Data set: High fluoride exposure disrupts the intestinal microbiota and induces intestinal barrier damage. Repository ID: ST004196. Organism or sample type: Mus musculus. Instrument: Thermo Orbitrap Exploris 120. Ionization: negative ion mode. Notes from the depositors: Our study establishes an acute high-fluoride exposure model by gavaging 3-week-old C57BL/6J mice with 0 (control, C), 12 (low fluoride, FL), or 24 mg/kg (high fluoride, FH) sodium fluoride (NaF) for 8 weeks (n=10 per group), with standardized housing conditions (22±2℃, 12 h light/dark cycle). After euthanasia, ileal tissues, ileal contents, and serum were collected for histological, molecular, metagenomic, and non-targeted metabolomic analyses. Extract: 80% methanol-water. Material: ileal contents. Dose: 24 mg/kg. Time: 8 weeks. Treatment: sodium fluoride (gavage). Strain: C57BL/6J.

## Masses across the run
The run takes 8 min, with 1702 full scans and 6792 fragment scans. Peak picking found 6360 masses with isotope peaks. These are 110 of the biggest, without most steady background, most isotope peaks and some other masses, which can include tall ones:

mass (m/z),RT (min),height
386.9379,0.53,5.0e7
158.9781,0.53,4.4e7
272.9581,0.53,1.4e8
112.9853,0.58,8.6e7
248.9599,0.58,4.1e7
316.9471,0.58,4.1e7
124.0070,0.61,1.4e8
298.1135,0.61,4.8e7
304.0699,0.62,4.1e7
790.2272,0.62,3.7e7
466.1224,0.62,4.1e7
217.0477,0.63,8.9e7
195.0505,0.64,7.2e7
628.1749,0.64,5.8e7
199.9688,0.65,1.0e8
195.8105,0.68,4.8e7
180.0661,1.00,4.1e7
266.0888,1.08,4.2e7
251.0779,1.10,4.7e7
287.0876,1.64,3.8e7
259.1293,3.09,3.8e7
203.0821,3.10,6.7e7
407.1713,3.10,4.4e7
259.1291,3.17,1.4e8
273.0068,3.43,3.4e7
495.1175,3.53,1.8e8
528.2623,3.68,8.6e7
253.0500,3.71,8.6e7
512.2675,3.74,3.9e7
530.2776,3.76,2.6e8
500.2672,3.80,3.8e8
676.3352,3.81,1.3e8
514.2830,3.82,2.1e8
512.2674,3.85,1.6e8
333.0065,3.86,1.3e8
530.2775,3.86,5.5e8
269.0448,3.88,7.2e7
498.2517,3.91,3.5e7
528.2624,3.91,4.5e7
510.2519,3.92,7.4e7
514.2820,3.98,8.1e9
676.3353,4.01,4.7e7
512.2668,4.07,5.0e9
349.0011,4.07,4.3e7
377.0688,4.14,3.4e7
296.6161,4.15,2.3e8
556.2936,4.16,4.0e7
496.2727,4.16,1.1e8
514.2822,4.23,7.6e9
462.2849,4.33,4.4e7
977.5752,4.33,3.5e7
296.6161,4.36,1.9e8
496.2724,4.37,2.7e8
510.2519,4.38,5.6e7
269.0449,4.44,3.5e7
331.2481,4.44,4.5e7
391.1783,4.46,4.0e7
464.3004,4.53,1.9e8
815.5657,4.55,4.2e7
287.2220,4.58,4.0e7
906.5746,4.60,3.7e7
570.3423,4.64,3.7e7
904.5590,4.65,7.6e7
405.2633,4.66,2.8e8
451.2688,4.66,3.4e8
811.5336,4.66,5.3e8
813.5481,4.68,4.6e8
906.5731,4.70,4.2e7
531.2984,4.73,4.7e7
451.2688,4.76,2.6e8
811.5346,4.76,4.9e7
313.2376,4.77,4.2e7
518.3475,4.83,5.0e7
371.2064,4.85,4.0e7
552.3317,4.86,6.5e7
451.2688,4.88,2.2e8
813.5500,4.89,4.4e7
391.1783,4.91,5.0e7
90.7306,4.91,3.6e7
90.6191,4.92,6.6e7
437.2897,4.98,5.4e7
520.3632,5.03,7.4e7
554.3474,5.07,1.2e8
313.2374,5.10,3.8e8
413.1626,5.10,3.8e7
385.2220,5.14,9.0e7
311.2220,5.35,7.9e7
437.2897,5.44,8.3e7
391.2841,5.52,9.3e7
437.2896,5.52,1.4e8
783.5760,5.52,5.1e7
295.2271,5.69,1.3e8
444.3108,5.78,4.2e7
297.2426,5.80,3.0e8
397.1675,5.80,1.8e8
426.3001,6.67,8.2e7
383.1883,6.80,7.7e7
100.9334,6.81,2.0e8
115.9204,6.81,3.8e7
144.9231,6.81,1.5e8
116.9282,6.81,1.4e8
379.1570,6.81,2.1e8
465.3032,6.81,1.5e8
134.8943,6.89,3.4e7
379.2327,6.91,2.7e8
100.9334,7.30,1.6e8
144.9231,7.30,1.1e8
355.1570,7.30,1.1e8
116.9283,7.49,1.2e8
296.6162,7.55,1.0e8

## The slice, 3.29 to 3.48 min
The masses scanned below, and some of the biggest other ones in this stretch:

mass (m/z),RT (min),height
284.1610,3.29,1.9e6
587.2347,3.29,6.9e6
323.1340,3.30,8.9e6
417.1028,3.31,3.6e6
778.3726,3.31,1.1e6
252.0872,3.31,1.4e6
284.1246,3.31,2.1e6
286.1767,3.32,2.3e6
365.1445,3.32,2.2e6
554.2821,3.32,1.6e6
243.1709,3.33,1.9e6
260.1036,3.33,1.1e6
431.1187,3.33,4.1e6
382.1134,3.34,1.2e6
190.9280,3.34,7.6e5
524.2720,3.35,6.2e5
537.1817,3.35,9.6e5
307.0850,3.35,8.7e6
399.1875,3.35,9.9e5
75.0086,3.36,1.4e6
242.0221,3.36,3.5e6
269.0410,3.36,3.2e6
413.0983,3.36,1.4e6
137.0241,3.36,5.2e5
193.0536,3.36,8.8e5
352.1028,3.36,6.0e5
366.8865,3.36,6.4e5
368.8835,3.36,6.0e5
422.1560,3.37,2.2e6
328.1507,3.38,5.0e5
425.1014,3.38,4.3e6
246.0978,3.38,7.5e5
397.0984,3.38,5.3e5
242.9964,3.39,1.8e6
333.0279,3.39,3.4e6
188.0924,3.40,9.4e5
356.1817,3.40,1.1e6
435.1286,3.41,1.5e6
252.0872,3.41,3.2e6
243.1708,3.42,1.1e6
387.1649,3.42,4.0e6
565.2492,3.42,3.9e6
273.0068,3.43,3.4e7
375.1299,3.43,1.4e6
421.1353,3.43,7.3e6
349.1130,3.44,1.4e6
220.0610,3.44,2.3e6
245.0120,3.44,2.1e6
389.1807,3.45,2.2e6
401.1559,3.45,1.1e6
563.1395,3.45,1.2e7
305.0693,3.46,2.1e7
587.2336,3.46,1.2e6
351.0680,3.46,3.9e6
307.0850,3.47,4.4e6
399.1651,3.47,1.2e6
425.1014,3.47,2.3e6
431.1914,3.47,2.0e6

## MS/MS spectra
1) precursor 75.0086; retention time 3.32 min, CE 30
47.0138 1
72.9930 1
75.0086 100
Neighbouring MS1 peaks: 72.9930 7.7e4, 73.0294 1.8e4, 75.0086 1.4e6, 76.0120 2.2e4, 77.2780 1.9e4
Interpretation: Composition C2H3O3-; not identified further. A better scan would help confirm this.

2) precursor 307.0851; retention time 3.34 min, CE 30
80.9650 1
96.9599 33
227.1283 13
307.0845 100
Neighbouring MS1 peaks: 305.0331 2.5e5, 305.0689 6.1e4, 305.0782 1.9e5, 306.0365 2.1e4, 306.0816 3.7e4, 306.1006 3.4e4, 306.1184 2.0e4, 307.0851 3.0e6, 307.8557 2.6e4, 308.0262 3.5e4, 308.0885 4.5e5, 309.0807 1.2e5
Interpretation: C12H19O7S-; most likely C12H20O7S as [M-H]-. No structure assigned. Estimated probability 1.00.
Assigned peaks: 96.9599 = HO4S-; 227.1283 = C12H19O4- (SO3 lost); 307.0845 = C12H19O7S- precursor

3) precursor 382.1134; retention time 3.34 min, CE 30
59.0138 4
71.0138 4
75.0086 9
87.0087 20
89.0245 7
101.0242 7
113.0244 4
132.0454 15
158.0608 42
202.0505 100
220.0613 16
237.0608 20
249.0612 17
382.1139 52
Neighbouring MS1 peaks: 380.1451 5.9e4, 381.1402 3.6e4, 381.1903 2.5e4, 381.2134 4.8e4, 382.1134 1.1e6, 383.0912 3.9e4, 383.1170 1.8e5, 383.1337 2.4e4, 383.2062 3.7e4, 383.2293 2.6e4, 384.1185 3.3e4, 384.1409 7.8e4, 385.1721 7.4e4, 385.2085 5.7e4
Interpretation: C17H20NO9-; most likely C17H21NO9 as [M-H]-. No structure assigned. Estimated probability 0.97.
Ranked candidates for C17H21NO9 [M-H]-: O=C(O)C(Cc1c[nH]c2ccc(O)cc12)OC1OC(CO)C(O)C(O)C1O (in silico): 9%; O=C(O)C(CC1C(=O)Nc2ccccc21)OC1OC(CO)C(O)C(O)C1O (in silico): 3%; something else: 88%
Assigned peaks: 59.0138 = C2H3O2-; 71.0138 = C3H3O2-; 75.0086 = C2H3O3-; 87.0087 = C3H3O3-; 89.0245 = C3H5O3-; 101.0242 = C4H5O3-; 132.0454 = C8H6NO-; 158.0608 = C10H8NO-; 202.0505 = C11H8NO3-; 220.0613 = C11H10NO4-; 237.0608 = C8H13O8-; 249.0612 = C9H13O8-; 382.1139 = C17H20NO9- precursor

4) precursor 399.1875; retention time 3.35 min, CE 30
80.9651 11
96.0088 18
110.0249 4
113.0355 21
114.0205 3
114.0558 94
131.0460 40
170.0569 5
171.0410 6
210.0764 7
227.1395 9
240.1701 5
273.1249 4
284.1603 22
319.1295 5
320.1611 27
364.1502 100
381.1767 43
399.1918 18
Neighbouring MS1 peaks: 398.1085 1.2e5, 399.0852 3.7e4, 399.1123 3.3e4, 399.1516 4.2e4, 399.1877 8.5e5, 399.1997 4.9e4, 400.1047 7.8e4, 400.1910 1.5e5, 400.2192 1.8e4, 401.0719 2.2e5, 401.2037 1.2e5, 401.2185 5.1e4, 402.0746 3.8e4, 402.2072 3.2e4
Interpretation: C17H27N4O7-; most likely C17H28N4O7 as [M-H]-. No structure assigned. Estimated probability 1.00. Class: Polypeptides.
Ranked candidates for C17H28N4O7 [M-H]-: CCC(C)C(NC(=O)CNC(=O)C(N)CC(=O)O)C(=O)N1CCCC1C(=O)O (in silico): 9%; CC(C)CC(NC(=O)CNC(=O)C(N)CC(=O)O)C(=O)N1CCCC1C(=O)O (in silico): 7%; something else: 84%
Assigned peaks: 96.0088 = C4H2NO2-; 113.0355 = C4H5N2O2-; 114.0558 = C5H8NO2-; 131.0460 = C4H7N2O3-; 170.0569 = C6H8N3O3-; 171.0410 = C6H7N2O4-; 210.0764 = C10H12NO4-; 227.1395 = C11H19N2O3-; 284.1603 = C13H22N3O4-; 319.1295 = C16H19N2O5-; 320.1611 = C16H22N3O4- (CH5NO3 lost); 364.1502 = C17H22N3O6- (H2O + NH3 lost); 381.1767 = C17H25N4O6- (H2O lost); 399.1918 = C17H27N4O7- precursor

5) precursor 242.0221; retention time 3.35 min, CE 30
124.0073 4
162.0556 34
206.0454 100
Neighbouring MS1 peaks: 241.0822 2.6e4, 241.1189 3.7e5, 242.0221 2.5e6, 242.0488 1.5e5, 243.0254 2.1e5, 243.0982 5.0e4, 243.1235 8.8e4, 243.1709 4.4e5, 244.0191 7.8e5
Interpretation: Composition C10H9ClNO4-; not identified further. Estimated probability 0.99.
Assigned peaks: 162.0556 = C9H8NO2- (CHClO2 lost); 206.0454 = C10H8NO4- (HCl lost)

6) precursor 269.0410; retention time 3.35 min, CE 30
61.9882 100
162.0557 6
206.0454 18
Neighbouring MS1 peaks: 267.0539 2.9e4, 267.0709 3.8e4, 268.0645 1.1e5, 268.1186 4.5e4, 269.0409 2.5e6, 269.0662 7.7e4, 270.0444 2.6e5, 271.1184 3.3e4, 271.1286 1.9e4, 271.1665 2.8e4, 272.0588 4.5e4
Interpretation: Elutes with scan 5, and together they fit one molecule, C10H9NO4, as [M+Cl]- there and [M+NO3]- here. The ion is then C10H9N2O7-.
Assigned peaks: 162.0557 = C9H8NO2-

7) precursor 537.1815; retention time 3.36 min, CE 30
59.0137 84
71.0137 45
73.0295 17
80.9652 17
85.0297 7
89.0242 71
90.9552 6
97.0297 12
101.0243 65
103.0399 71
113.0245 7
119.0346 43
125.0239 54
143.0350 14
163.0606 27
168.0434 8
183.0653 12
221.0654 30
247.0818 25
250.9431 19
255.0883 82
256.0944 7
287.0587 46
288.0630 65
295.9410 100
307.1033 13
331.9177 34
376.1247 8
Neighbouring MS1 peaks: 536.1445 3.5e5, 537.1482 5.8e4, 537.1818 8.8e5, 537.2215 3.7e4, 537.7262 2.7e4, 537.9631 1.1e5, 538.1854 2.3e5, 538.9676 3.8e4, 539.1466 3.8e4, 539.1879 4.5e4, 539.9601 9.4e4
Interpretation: Composition C22H33O15-; not identified further. Estimated probability 0.99.
Assigned peaks: 59.0137 = C2H3O2-; 71.0137 = C3H3O2-; 73.0295 = C3H5O2-; 85.0297 = C4H5O2-; 89.0242 = C3H5O3-; 97.0297 = C5H5O2-; 101.0243 = C4H5O3-; 103.0399 = C4H7O3-; 113.0245 = C5H5O3-; 119.0346 = C4H7O4-; 125.0239 = C6H5O3-; 143.0350 = C6H7O4-; 163.0606 = C6H11O5-; 183.0653 = C9H11O4-; 221.0654 = C8H13O7-; 247.0818 = C10H15O7-; 288.0630 = C15H12O6-•; 307.1033 = C12H19O9-

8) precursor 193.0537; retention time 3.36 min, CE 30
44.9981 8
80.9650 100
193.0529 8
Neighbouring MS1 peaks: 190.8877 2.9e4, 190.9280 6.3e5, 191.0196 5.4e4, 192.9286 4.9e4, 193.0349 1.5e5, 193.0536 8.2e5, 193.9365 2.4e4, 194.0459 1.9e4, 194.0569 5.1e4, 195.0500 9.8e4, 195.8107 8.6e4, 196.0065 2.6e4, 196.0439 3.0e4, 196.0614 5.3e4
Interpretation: C7H13O4S-; most likely C7H14O4S as [M-H]-. No structure assigned. Estimated probability 0.99.
Ranked candidates for C7H14O4S [M-H]-: 3-oxoheptane-1-sulfonic acid, CCCCC(=O)CCS(=O)(=O)O: 39%; CC(C)CC(=O)CCS(=O)(=O)O (in silico): 4%; 1-oxoheptane-1-sulfonic acid, CCCCCCC(=O)S(=O)(=O)O: 3%; something else: 54%
Assigned peaks: 44.9981 = CHO2-; 80.9650 = HO3S-; 193.0529 = C7H13O4S- precursor

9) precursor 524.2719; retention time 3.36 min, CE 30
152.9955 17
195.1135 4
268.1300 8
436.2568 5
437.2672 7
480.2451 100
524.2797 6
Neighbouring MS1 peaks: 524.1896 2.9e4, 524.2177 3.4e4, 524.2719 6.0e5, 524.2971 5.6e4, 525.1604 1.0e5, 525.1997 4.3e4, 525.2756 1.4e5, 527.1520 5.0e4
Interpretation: C24H38N5O8-; most likely C24H39N5O8 as [M-H]-. No structure assigned. Estimated probability 0.96.
Assigned peaks: 195.1135 = C10H15N2O2-; 268.1300 = C12H18N3O4-; 480.2451 = C22H34N5O7- (C2H4O lost)

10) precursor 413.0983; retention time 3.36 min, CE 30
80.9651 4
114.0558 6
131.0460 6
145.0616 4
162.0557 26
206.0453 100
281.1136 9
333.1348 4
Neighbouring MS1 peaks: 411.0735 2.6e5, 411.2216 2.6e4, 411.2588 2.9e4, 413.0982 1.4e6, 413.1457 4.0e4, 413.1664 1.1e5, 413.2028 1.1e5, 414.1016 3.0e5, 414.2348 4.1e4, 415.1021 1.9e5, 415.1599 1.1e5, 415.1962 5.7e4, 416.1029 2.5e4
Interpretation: Appears at about the same time as scan 5, and the two masses fit one molecule, C10H9NO4, as [M+Cl]- there and [2M-H]- here. The ion is then C20H17N2O8-.
Assigned peaks: 114.0558 = C5H8NO2-; 131.0460 = C4H7N2O3-; 145.0616 = C5H9N2O3-; 162.0557 = C9H8NO2-; 206.0453 = C10H8NO4-

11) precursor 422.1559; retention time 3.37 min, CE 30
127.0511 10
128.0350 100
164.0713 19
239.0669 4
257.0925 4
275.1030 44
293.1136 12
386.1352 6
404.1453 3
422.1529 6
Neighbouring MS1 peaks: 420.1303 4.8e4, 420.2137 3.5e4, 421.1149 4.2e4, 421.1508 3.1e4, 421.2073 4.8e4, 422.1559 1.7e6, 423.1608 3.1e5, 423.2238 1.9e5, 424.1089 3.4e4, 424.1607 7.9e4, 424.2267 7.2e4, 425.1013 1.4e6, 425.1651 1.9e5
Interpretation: C19H24N3O8-; most likely C19H25N3O8 as [M-H]-. No structure assigned. Estimated probability 1.00. Class: Carboxylic acids and derivatives.
Ranked candidates for C19H25N3O8 [M-H]-: Glu-Glu-Phe, NC(CCC(=O)O)C(=O)NC(CCC(=O)O)C(=O)NC(Cc1ccccc1)C(=O)O: 23%; NC(CCC(=O)NC(CCC(=O)O)C(=O)NC(Cc1ccccc1)C(=O)O)C(=O)O (in silico): 6%; something else: 71%
Assigned peaks: 127.0511 = C5H7N2O2-; 128.0350 = C5H6NO3-; 164.0713 = C9H10NO2-; 257.0925 = C14H13N2O3-; 275.1030 = C14H15N2O4-; 293.1136 = C14H17N2O5-; 386.1352 = C19H20N3O6- (2 H2O lost); 422.1529 = C19H24N3O8- precursor

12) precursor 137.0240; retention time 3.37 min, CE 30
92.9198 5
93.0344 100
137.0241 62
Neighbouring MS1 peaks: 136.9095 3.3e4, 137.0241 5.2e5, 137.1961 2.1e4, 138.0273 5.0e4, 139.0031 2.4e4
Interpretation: C7H5O3-; most likely C7H6O3 as [M-H]-. No structure assigned. Estimated probability 0.99.
Ranked candidates for C7H6O3 [M-H]-: Salicylic acid, O=C(O)c1ccccc1O: 36%; 4-Hydroxybenzoic acid, O=C(O)c1ccc(O)cc1: 20%; 3-hydroxybenzoic acid, O=C(O)c1cccc(O)c1: 5%; something else: 39%
Assigned peaks: 93.0344 = C6H5O- (CO2 lost); 137.0241 = C7H5O3- precursor

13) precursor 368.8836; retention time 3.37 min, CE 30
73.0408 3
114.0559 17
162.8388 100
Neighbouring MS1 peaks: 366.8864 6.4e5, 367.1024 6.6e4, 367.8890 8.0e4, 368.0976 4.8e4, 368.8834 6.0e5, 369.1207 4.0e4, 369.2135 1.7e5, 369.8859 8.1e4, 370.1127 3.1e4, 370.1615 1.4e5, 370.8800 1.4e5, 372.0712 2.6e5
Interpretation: Reads as inorganic or metal-containing ion. Estimated probability 0.80.

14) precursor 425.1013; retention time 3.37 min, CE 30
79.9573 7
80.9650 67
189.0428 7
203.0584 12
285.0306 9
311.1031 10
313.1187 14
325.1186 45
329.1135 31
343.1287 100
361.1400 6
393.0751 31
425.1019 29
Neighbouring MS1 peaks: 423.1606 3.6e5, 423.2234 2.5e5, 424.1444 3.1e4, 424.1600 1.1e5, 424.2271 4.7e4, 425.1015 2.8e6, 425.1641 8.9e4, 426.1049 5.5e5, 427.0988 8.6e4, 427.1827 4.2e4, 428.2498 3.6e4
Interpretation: C18H21N2O8S-; most likely C18H22N2O8S as [M-H]-. No structure assigned. Estimated probability 0.95.
Assigned peaks: 80.9650 = HO3S-; 203.0584 = C11H9NO3-•; 311.1031 = C17H15N2O4-; 313.1187 = C17H17N2O4-; 325.1186 = C18H17N2O4-; 329.1135 = C17H17N2O5- (CH4O3S lost); 343.1287 = C18H19N2O5- (H2O3S lost); 361.1400 = C18H21N2O6- (O2S lost); 393.0751 = C17H17N2O7S- (CH4O lost); 425.1019 = C18H21N2O8S- precursor

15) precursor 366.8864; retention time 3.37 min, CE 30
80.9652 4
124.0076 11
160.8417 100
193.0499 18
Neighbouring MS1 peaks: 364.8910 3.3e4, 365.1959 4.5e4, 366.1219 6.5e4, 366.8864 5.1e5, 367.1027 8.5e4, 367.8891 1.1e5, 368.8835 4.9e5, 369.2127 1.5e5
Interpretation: Reads as inorganic or metal-containing ion. Estimated probability 0.80.

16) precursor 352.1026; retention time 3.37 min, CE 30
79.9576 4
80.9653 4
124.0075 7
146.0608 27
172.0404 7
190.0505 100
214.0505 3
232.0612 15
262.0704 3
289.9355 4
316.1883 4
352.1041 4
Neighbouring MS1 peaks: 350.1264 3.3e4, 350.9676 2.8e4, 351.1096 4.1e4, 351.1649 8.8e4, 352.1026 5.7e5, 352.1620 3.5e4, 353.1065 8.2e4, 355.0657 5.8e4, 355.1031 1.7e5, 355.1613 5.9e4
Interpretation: C16H18NO8-; most likely C16H19NO8 as [M-H]-. No structure assigned. Estimated probability 0.91.
Assigned peaks: 146.0608 = C9H8NO-; 172.0404 = C10H6NO2-; 190.0505 = C10H8NO3-; 232.0612 = C12H10NO4-; 352.1041 = C16H18NO8- precursor

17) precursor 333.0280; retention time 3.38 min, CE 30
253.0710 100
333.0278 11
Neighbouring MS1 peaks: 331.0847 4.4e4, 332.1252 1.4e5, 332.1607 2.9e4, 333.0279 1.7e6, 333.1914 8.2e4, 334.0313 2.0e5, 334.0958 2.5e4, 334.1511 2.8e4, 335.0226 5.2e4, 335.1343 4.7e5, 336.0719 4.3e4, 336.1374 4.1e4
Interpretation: C12H13O9S-; most likely C12H14O9S as [M-H]-. No structure assigned. Estimated probability 0.99.
Ranked candidates for C12H14O9S [M-H]-: O=C(C=Cc1ccc(O)c(O)c1)OCC(CO)OS(=O)(=O)O (in silico): 7%; O=C(C=Cc1ccc(O)c(O)c1)OCC(O)COS(=O)(=O)O (in silico): 5%; something else: 88%
Assigned peaks: 253.0710 = C12H13O6- (SO3 lost); 333.0278 = C12H13O9S- precursor

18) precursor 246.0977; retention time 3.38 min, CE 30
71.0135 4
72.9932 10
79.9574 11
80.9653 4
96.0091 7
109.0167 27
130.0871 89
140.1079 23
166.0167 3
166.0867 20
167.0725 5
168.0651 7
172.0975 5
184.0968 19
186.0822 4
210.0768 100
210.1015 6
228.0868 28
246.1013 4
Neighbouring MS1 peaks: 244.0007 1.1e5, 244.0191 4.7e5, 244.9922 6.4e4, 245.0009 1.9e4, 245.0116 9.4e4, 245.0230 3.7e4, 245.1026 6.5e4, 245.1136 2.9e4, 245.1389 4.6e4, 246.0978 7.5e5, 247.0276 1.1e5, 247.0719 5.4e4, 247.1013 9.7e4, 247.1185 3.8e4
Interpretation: C10H16NO6-; most likely C10H17NO6 as [M-H]-. No structure assigned. Estimated probability 0.99.
Ranked candidates for C10H17NO6 [M-H]-: CCC(C)C(NC(=O)CC(O)C(=O)O)C(=O)O: 23%; CCC(C)C(NC(=O)C(O)CC(=O)O)C(=O)O (in silico): 5%; something else: 72%
Assigned peaks: 71.0135 = C3H3O2-; 72.9932 = C2HO3-; 96.0091 = C4H2NO2-; 109.0167 = C5H3NO2-•; 130.0871 = C6H12NO2-; 140.1079 = C8H14NO-; 166.0867 = C9H12NO2- (CH4O4 lost); 172.0975 = C8H14NO3- (C2H2O3 lost); 184.0968 = C9H14NO3- (CH2O3 lost); 210.0768 = C10H12NO4- (2 H2O lost); 228.0868 = C10H14NO5- (H2O lost)

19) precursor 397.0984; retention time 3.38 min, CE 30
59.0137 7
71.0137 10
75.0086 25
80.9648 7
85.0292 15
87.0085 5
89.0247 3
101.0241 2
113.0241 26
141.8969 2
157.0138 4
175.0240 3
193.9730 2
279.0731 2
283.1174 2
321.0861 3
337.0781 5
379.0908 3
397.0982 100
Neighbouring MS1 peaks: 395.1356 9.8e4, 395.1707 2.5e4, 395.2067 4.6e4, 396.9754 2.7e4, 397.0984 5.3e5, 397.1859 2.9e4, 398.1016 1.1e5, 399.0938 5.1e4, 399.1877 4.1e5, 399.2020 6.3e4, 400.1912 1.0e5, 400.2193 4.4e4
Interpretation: Tentative composition C14H21O13-. Estimated probability 0.66.
Assigned peaks: 59.0137 = C2H3O2-; 71.0137 = C3H3O2-; 75.0086 = C2H3O3-; 85.0292 = C4H5O2-; 87.0085 = C3H3O3-; 89.0247 = C3H5O3-; 101.0241 = C4H5O3-; 113.0241 = C5H5O3-; 157.0138 = C6H5O5-; 175.0240 = C6H7O6-; 397.0982 = C14H21O13- precursor

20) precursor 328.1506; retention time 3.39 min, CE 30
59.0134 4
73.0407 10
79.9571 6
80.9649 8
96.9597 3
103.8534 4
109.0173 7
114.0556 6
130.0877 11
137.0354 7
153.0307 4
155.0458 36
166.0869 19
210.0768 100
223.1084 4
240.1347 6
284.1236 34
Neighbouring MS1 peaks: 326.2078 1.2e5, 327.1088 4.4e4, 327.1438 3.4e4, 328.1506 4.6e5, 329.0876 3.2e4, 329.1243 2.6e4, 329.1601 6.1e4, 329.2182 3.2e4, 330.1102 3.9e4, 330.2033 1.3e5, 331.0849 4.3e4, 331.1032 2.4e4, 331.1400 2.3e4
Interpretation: Tentative composition C14H22N3O6-. Another ion of the same compound would help confirm this. Estimated probability 0.57.
Assigned peaks: 59.0134 = C2H3O2-; 73.0407 = C2H5N2O-; 114.0556 = C5H8NO2-; 130.0877 = C6H12NO2-; 137.0354 = C6H5N2O2-; 153.0307 = C6H5N2O3-; 155.0458 = C6H7N2O3-; 166.0869 = C9H12NO2-; 210.0768 = C10H12NO4-; 223.1084 = C11H15N2O3-; 240.1347 = C11H18N3O3- (C3H4O3 lost); 284.1236 = C12H18N3O5- (C2H4O lost)

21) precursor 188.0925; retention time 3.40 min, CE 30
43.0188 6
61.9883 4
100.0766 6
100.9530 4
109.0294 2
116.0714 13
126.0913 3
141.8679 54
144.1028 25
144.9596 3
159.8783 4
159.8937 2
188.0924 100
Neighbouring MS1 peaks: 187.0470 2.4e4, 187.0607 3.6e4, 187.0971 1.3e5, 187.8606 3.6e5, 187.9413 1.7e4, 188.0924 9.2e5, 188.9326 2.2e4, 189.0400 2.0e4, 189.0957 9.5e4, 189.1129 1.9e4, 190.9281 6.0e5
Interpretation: Composition C8H14NO4-; not identified further.

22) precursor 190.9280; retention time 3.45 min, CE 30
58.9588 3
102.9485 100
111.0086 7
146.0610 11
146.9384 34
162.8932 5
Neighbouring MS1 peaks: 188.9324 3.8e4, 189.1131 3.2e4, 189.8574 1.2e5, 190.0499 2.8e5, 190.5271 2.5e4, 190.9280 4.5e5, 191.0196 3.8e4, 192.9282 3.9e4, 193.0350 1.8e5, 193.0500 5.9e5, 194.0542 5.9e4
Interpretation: Reads as inorganic or metal-containing ion. Estimated probability 0.80.

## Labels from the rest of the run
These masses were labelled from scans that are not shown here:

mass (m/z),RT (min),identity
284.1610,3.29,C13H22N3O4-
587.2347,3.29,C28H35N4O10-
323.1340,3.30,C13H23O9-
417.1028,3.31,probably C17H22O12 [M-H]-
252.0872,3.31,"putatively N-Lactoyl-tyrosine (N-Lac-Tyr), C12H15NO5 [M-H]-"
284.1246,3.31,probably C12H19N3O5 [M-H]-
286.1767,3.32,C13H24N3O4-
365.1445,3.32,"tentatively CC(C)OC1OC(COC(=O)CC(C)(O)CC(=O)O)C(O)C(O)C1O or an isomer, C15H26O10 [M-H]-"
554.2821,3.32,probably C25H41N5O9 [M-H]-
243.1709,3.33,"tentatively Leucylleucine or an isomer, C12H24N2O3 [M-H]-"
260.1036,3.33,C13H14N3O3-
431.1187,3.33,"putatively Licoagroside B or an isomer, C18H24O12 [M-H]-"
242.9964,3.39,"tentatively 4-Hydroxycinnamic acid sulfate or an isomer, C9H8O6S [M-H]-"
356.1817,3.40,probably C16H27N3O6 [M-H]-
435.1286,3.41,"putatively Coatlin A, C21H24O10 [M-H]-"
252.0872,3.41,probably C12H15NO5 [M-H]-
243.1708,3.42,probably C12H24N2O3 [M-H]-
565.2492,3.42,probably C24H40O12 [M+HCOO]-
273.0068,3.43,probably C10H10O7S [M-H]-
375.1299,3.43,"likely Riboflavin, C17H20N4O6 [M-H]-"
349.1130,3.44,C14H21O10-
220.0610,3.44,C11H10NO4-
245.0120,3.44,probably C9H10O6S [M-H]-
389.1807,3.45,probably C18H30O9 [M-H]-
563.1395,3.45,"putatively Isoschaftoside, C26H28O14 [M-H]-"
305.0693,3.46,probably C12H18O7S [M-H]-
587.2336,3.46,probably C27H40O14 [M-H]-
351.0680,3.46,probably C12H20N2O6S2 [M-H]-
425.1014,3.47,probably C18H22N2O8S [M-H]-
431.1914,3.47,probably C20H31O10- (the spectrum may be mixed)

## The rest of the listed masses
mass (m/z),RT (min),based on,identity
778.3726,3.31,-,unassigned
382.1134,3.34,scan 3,probably C17H21NO9 [M-H]-
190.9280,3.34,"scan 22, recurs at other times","probably an inorganic or metal-containing ion (perhaps background, or a peak's tail)"
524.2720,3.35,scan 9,probably C24H39N5O8 [M-H]-
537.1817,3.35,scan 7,C22H33O15-
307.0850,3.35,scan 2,probably C12H20O7S [M-H]-
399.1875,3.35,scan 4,probably C17H28N4O7 [M-H]-
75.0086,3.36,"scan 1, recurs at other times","probably C2H3O3- (perhaps background, or a peak's tail)"
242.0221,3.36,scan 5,"C10H9ClNO4-, which with 269.0410 and 413.0983 fits [M+Cl]- of C10H9NO4"
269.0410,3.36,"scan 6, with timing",probably [M+NO3]- of the molecule that gives 242.0221 (C10H9NO4)
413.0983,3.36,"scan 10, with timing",probably [2M-H]- of the molecule that gives 242.0221 (C10H9NO4)
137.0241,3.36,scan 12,probably C7H6O3 [M-H]-
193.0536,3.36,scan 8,probably C7H14O4S [M-H]-
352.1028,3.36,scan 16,probably C16H19NO8 [M-H]-
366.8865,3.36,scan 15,probably an inorganic or metal-containing ion
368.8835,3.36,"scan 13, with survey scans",probably an isotope peak of 366.8865
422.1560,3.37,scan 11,probably C19H25N3O8 [M-H]-
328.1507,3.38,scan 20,tentatively C14H22N3O6-
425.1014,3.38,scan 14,probably C18H22N2O8S [M-H]-
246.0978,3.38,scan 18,probably C10H17NO6 [M-H]-
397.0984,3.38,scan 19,tentatively C14H21O13-
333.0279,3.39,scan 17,probably C12H14O9S [M-H]-
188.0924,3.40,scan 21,probably C8H14NO4-
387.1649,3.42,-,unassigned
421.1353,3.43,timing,probably [M+HCOO]- of the molecule that gives 375.1299 (likely Riboflavin)
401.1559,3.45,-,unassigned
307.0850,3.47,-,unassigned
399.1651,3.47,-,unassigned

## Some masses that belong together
- At 3.36 min, 3 masses probably come from one molecule, C10H9NO4: 242.0221 [M+Cl]-, 269.0410 [M+NO3]- and 413.0983 [2M-H]-.
- At 3.43 min, 2 masses probably come from one molecule, likely Riboflavin (C17H20N4O6): 375.1299 [M-H]- and 421.1353 [M+HCOO]-.